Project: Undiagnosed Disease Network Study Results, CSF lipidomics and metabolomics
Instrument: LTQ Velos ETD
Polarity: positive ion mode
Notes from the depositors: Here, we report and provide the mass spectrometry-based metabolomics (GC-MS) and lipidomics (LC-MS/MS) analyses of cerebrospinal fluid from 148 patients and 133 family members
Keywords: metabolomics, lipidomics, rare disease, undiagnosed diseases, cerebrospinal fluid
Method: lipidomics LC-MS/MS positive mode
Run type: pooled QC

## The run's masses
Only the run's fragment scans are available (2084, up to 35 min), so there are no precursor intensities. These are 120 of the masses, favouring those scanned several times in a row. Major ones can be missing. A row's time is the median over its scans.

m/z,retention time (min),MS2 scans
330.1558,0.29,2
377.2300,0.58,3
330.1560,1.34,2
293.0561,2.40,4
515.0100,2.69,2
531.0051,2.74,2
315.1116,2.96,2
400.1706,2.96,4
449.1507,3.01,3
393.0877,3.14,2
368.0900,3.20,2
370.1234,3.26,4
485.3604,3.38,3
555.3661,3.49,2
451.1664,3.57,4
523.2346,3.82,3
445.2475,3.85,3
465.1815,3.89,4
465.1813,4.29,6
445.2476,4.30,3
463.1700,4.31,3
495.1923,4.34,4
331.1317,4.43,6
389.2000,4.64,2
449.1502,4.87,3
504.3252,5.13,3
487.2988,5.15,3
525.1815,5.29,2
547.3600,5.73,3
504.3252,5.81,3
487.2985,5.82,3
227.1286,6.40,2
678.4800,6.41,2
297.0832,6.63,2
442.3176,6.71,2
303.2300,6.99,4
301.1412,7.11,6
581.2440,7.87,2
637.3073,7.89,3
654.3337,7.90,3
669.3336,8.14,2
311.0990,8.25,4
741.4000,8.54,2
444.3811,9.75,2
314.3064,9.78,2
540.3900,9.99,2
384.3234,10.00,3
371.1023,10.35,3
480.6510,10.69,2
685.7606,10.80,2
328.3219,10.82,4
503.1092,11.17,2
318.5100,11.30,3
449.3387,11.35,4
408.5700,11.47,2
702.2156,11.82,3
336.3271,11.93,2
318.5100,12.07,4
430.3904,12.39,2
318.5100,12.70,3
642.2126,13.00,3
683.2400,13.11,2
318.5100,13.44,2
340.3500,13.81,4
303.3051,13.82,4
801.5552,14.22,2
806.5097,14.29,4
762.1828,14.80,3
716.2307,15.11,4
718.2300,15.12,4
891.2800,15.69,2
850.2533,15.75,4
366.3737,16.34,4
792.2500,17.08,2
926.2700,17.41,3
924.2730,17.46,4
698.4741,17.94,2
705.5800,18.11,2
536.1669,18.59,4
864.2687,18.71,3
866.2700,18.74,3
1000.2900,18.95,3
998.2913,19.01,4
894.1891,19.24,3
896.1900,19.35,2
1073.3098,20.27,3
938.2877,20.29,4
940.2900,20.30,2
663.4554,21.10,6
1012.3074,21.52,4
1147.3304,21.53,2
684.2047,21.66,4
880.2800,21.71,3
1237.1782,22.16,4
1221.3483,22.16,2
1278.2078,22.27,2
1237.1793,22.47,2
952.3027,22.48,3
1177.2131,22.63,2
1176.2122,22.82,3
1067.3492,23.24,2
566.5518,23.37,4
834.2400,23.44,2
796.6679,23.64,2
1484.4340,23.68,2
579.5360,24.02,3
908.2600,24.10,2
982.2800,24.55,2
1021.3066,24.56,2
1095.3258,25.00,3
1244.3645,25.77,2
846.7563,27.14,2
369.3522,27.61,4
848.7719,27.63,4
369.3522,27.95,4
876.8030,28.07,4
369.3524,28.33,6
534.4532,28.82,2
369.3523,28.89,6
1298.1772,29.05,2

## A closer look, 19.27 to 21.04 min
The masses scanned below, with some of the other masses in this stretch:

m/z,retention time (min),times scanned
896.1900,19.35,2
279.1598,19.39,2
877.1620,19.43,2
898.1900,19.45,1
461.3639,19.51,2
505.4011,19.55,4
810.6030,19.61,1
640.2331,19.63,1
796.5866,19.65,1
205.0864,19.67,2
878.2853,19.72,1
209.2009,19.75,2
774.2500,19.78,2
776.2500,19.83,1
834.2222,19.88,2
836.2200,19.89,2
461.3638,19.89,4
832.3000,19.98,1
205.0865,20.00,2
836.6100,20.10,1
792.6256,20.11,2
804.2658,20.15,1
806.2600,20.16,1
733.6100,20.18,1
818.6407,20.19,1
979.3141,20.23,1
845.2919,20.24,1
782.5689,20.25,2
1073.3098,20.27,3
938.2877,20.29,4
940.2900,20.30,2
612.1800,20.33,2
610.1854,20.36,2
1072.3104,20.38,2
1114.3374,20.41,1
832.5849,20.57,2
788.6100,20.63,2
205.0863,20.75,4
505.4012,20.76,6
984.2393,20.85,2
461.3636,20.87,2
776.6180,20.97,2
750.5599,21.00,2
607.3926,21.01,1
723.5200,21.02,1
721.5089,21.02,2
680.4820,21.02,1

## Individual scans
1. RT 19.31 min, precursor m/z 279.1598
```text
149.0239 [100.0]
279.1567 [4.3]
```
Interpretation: Tentatively Dibutyl phthalate, CCCCOC(=O)c1ccccc1C(=O)OCCCC or a related isomer (C16H22O4, [M+H]+). Confidence 0.52.
Fragment ions:
  149.0239 C8H5O3+ loss of C8H18O
  279.1567 C16H23O4+ (precursor)

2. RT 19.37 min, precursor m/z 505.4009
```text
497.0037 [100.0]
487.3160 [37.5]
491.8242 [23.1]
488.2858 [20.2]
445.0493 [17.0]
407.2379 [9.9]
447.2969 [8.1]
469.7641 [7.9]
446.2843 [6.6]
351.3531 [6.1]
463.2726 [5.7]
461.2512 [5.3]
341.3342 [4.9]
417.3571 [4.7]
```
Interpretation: Best ion formula, uncertain: C30H53N2O4+. A better scan would help confirm this.

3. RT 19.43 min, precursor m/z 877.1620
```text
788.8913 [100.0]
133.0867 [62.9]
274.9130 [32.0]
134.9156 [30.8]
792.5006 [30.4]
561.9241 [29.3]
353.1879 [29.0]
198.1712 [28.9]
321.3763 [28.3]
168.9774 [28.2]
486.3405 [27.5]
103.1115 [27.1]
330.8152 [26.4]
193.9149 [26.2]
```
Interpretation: Small ions: 133.0867 C6H13O3+, 103.1115 C6H15O+. Commonly read as 133.0867 (polyethylene glycol unit), though other structures fit. No confident formula. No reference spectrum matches.

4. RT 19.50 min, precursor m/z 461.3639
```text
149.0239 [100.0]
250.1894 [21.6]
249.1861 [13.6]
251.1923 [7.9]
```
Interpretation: Ion C29H49O4+, likely [M+H]+ of C29H48O4; structure open. Confidence 0.83.
Fragment ions:
  149.0239 C8H5O3+
  249.1861 C16H25O2+

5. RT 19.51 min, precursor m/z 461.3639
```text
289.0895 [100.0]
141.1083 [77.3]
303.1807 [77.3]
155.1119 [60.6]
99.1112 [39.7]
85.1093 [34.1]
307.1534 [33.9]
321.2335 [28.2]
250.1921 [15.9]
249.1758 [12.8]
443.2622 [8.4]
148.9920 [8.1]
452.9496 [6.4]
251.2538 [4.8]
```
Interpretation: Best ion formula, uncertain: C29H49O4+. A better scan would help confirm this. Some main peaks are unassigned, so the spectrum may be mixed.

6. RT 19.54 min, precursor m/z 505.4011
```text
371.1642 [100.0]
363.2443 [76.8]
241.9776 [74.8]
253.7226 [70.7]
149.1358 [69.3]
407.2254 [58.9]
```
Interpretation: Best ion formula, uncertain: C30H53N2O4+. A better scan would help confirm this.

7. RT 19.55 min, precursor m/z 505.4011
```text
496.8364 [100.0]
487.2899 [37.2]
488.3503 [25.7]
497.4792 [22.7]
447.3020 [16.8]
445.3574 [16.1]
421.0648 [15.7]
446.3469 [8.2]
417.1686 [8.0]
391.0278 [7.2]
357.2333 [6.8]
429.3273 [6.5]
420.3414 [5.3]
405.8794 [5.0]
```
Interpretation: Best ion formula, uncertain: C30H53N2O4+. A better scan would help confirm this.

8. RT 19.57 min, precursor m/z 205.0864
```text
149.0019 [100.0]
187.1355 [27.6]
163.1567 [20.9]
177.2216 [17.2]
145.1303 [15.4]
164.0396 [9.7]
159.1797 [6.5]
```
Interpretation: Best ion formula, uncertain: C12H13O3+. A better scan would help confirm this. Some main peaks are unassigned, so the spectrum may be mixed.

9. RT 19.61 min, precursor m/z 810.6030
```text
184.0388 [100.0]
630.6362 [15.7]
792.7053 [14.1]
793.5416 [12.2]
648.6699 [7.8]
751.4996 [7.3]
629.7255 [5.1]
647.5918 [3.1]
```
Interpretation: Best ion formula, uncertain: C46H85NO8P+.

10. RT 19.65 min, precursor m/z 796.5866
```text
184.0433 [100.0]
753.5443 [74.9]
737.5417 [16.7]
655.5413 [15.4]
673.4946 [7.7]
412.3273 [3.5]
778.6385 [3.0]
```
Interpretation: Ion formula C45H83NO8P+; adduct and structure open. A better scan would help confirm this.

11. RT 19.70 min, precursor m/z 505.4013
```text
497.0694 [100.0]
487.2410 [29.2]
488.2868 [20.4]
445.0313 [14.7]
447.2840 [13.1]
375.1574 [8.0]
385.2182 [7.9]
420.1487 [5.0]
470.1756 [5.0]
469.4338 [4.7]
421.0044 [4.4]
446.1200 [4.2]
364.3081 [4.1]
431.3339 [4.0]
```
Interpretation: Best ion formula, uncertain: C30H53N2O4+. A better scan would help confirm this. Some main peaks are unassigned, so the spectrum may be mixed.

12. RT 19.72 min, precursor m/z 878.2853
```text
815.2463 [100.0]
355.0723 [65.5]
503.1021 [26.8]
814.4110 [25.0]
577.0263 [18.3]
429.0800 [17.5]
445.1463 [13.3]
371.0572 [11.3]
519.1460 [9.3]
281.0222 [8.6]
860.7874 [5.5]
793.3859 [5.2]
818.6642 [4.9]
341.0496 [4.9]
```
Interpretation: Reads as siloxane background ion. A better scan would help confirm this. Confidence 0.93.

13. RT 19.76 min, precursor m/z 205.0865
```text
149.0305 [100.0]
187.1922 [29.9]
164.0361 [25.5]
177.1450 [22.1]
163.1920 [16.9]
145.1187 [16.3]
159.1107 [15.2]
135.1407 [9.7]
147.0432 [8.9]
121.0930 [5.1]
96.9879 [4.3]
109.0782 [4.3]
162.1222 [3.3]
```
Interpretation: Best ion formula, uncertain: C12H13O3+. A better scan would help confirm this. Some main peaks are unassigned, so the spectrum may be mixed.

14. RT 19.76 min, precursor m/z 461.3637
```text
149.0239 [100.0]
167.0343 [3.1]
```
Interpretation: Ion C29H49O4+, likely [M+H]+ of C29H48O4; structure open. Confidence 0.90.
Fragment ions:
  149.0239 C8H5O3+
Chance of each structure for C29H48O4 [M+H]+:
  16% 1-O-decyl 2-O-undecyl benzene-1,2-dicarboxylate, CCCCCCCCCCCOC(=O)c1ccccc1C(=O)OCCCCCCCCCC
  10% 2-henicosoxycarbonylbenzoic acid, CCCCCCCCCCCCCCCCCCCCCOC(=O)c1ccccc1C(=O)O
  3% 2-O-heptan-2-yl 1-O-tetradecyl benzene-1,2-dicarboxylate, CCCCCCCCCCCCCCOC(=O)c1ccccc1C(=O)OC(C)CCCCC
  71% other

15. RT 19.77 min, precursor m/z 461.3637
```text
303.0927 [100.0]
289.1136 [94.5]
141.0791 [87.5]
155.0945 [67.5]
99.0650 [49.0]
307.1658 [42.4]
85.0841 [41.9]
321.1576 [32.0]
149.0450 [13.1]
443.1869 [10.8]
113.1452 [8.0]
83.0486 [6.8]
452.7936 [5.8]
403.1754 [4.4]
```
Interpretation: Ion formula C29H49O4+; adduct and structure open. A better scan would help confirm this. Some main peaks are unassigned, so the spectrum may be mixed.

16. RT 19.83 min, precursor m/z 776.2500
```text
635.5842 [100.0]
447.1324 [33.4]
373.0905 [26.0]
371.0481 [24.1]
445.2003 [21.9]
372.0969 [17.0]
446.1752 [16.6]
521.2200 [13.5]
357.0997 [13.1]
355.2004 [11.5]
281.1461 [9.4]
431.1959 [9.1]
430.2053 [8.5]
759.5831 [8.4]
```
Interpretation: Reads as siloxane background ion. A better scan would help confirm this. Confidence 0.93.

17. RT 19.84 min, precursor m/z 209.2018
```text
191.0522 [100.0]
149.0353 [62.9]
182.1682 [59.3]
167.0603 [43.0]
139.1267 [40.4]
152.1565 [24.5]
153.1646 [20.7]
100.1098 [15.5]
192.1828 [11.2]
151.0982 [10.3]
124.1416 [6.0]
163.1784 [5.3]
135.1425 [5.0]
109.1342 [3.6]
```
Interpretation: Ion formula C13H25N2+; adduct and structure open. A better scan would help confirm this. Some main peaks are unassigned, so the spectrum may be mixed.

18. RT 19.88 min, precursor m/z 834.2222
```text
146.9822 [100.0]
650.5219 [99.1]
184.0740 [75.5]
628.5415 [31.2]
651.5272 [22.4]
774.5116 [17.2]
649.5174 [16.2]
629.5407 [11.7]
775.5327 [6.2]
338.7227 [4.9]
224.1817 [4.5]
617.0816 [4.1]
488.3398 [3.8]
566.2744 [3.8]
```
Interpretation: Reads as siloxane background ion. A better scan would help confirm this. Confidence 0.93.

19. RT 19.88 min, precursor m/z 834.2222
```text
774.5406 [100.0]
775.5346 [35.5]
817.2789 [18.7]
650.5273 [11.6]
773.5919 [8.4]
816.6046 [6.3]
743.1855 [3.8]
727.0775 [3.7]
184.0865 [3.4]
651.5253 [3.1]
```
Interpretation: Reads as siloxane background ion. A better scan would help confirm this. Confidence 0.93.

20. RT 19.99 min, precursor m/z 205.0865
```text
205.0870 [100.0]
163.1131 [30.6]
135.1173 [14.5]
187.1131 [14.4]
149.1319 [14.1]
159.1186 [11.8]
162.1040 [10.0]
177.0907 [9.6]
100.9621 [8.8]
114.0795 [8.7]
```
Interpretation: Best ion formula, uncertain: C12H13O3+. A better scan would help confirm this.

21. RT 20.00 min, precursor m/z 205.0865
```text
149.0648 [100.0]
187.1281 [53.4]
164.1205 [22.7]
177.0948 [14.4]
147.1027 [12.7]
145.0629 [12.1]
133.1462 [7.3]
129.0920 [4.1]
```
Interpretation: Best ion formula, uncertain: C12H13O3+. A better scan would help confirm this. Some main peaks are unassigned, so the spectrum may be mixed.

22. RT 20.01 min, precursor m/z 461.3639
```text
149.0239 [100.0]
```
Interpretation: Best ion formula, uncertain: C29H49O4+. Confidence 0.83.
Fragment ions:
  149.0239 C8H5O3+

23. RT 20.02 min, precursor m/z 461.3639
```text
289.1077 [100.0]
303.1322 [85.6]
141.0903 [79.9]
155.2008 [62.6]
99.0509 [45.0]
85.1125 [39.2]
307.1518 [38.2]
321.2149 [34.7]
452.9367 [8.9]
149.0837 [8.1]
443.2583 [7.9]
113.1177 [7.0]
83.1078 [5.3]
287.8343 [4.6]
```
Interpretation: Best ion formula, uncertain: C29H49O4+. A better scan would help confirm this. Some main peaks are unassigned, so the spectrum may be mixed.

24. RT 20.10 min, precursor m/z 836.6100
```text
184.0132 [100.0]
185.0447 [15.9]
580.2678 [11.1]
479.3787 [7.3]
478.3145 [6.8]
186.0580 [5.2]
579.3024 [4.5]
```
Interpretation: Best ion formula, uncertain: C44H86NO13+. A better scan would help confirm this. Some main peaks are unassigned, so the spectrum may be mixed.

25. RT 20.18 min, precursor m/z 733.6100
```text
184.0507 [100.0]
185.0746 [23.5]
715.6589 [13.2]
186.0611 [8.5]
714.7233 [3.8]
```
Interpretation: Best ion formula, uncertain: C42H86O7P+. A better scan would help confirm this. Confidence 0.71.

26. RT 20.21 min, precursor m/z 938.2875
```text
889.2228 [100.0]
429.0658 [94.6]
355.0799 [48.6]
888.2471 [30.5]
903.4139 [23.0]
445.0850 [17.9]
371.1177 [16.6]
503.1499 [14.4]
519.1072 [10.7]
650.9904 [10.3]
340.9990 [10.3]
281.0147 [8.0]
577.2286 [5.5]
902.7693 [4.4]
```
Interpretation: Reads as siloxane background ion. A better scan would help confirm this. Confidence 0.93.

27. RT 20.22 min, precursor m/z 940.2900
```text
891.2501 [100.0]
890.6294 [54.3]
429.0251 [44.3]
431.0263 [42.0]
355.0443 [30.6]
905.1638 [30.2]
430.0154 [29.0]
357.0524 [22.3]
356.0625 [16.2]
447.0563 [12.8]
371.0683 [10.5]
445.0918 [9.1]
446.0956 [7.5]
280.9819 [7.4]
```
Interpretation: Reads as siloxane background ion. A better scan would help confirm this. Confidence 0.91.

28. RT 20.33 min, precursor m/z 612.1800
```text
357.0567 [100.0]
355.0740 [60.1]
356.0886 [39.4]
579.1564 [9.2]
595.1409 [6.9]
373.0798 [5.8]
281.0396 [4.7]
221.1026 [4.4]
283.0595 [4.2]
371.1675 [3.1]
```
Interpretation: No confident formula. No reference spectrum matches.

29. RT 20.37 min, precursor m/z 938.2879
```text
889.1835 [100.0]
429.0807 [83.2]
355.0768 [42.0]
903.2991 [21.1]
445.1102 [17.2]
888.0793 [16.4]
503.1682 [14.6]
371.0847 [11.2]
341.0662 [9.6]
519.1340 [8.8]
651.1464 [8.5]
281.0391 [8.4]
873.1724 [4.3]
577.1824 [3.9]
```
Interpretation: Reads as siloxane background ion. A better scan would help confirm this. Confidence 0.93.

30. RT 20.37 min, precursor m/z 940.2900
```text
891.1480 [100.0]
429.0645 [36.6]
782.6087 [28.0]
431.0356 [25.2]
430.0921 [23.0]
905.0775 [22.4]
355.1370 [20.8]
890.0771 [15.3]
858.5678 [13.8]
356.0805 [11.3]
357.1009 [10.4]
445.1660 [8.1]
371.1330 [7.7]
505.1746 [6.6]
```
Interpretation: Reads as siloxane background ion. A better scan would help confirm this. Confidence 0.89.

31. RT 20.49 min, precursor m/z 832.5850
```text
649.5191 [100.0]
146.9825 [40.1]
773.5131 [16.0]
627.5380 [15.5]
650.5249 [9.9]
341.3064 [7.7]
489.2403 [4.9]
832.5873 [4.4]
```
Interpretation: Tentatively the lipid PC 38:4 (C46H84NO8P, [M+Na]+). Confidence 0.50.
Fragment ions:
  146.9825 C2H5NaO4P+
  341.3064 C21H41O3+
  489.2403 C25H39NaO6P+
  627.5380 C41H71O4+
  773.5131 C43H75NaO8P+ loss of C3H9N
  832.5873 C46H84NNaO8P+ (precursor)

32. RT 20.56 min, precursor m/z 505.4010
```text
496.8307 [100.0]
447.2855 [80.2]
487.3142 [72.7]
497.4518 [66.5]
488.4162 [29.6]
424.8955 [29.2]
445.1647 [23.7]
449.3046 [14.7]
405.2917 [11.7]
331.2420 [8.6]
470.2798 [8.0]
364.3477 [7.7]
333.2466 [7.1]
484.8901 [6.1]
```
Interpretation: Best ion formula, uncertain: C30H53N2O4+. A better scan would help confirm this. Some main peaks are unassigned, so the spectrum may be mixed.

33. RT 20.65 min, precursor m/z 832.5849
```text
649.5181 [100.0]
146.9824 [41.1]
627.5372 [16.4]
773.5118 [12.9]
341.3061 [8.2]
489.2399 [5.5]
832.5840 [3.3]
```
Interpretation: Tentatively the lipid PC 38:4 (C46H84NO8P, [M+Na]+). Confidence 0.50.
Fragment ions:
  146.9824 C2H5NaO4P+
  341.3061 C21H41O3+
  489.2399 C25H39NaO6P+
  773.5118 C43H75NaO8P+ loss of C3H9N
  832.5840 C46H84NNaO8P+ (precursor)

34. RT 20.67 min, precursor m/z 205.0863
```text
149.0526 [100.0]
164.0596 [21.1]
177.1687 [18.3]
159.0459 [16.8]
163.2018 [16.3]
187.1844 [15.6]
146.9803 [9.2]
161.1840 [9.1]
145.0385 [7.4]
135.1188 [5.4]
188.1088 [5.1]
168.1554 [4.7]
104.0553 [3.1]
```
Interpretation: Best ion formula, uncertain: C12H13O3+. A better scan would help confirm this. Some main peaks are unassigned, so the spectrum may be mixed.

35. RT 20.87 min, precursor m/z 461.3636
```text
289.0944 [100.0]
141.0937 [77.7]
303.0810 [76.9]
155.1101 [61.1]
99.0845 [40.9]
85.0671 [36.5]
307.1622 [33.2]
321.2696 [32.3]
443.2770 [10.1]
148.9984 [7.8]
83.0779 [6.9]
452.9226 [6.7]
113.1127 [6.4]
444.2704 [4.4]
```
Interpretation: Ion formula C29H49O4+; adduct and structure open. A better scan would help confirm this. Some main peaks are unassigned, so the spectrum may be mixed.

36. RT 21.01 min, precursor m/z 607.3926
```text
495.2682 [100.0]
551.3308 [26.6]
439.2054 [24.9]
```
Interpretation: Ion C38H56O4P+, likely [M+H]+ of C38H55O4P; structure open. Confidence 0.88.
Fragment ions:
  439.2054 C26H32O4P+ loss of C12H24
  495.2682 C30H40O4P+ loss of C8H16
  551.3308 C34H48O4P+ loss of C4H8
Chance of each structure for C38H55O4P [M+H]+:
  16% CC(C)(C)c1ccc(OP(=O)(Oc2ccc(C(C)(C)C)cc2C(C)(C)C)Oc2ccc(C(C)(C)C)cc2C(C)(C)C)cc1 (in silico)
  4% (2-tert-butylphenyl) bis(2,4-ditert-butylphenyl) phosphate, CC(C)(C)c1ccc(OP(=O)(Oc2ccccc2C(C)(C)C)Oc2ccc(C(C)(C)C)cc2C(C)(C)C)c(C(C)(C)C)c1
  80% other

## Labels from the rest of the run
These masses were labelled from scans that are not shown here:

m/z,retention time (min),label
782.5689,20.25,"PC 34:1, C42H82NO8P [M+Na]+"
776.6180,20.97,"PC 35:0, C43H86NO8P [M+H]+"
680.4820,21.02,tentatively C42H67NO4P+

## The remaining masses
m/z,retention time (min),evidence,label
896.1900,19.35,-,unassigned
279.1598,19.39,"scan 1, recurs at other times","tentatively Dibutyl phthalate or an isomer, C16H22O4 [M+H]+, usually a lab contaminant (perhaps background, or a peak's tail)"
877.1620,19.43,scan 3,unassigned
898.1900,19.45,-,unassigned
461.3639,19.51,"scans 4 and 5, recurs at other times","probably C29H48O4 [M+H]+ (perhaps background, or a peak's tail)"
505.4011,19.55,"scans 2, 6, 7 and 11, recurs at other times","tentatively C30H53N2O4+ (perhaps background, or a peak's tail)"
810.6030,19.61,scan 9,tentatively C46H85NO8P+
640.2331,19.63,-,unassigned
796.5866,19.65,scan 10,probably C45H83NO8P+
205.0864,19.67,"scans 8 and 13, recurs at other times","tentatively C12H13O3+ (the spectrum may be mixed) (perhaps background, or a peak's tail)"
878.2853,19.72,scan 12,probably a siloxane background ion
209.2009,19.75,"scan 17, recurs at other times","probably C13H25N2+ (the spectrum may be mixed) (perhaps background, or a peak's tail)"
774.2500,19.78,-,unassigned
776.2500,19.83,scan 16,probably a siloxane background ion
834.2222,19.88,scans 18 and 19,probably a siloxane background ion
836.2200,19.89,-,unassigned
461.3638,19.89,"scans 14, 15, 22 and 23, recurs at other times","probably C29H48O4 [M+H]+ (perhaps background, or a peak's tail)"
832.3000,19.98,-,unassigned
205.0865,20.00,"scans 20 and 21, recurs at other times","tentatively C12H13O3+ (perhaps background, or a peak's tail)"
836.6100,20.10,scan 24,tentatively C44H86NO13+ (the spectrum may be mixed)
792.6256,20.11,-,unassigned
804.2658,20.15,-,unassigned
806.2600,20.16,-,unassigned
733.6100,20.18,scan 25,tentatively C42H86O7P+
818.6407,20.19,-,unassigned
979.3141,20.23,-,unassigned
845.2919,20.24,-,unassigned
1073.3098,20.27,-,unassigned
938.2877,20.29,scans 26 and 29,probably a siloxane background ion
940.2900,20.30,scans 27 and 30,probably a siloxane background ion
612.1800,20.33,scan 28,unassigned
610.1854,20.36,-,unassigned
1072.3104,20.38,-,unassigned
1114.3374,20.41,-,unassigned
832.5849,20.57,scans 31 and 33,"tentatively PC 38:4, C46H84NO8P [M+Na]+"
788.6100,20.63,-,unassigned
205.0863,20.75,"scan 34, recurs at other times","tentatively C12H13O3+ (the spectrum may be mixed) (perhaps background, or a peak's tail)"
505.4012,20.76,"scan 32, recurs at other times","tentatively C30H53N2O4+ (the spectrum may be mixed) (perhaps background, or a peak's tail)"
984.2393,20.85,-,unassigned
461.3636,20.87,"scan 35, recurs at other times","probably C29H49O4+ (the spectrum may be mixed) (perhaps background, or a peak's tail)"
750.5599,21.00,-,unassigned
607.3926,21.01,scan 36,probably C38H55O4P [M+H]+
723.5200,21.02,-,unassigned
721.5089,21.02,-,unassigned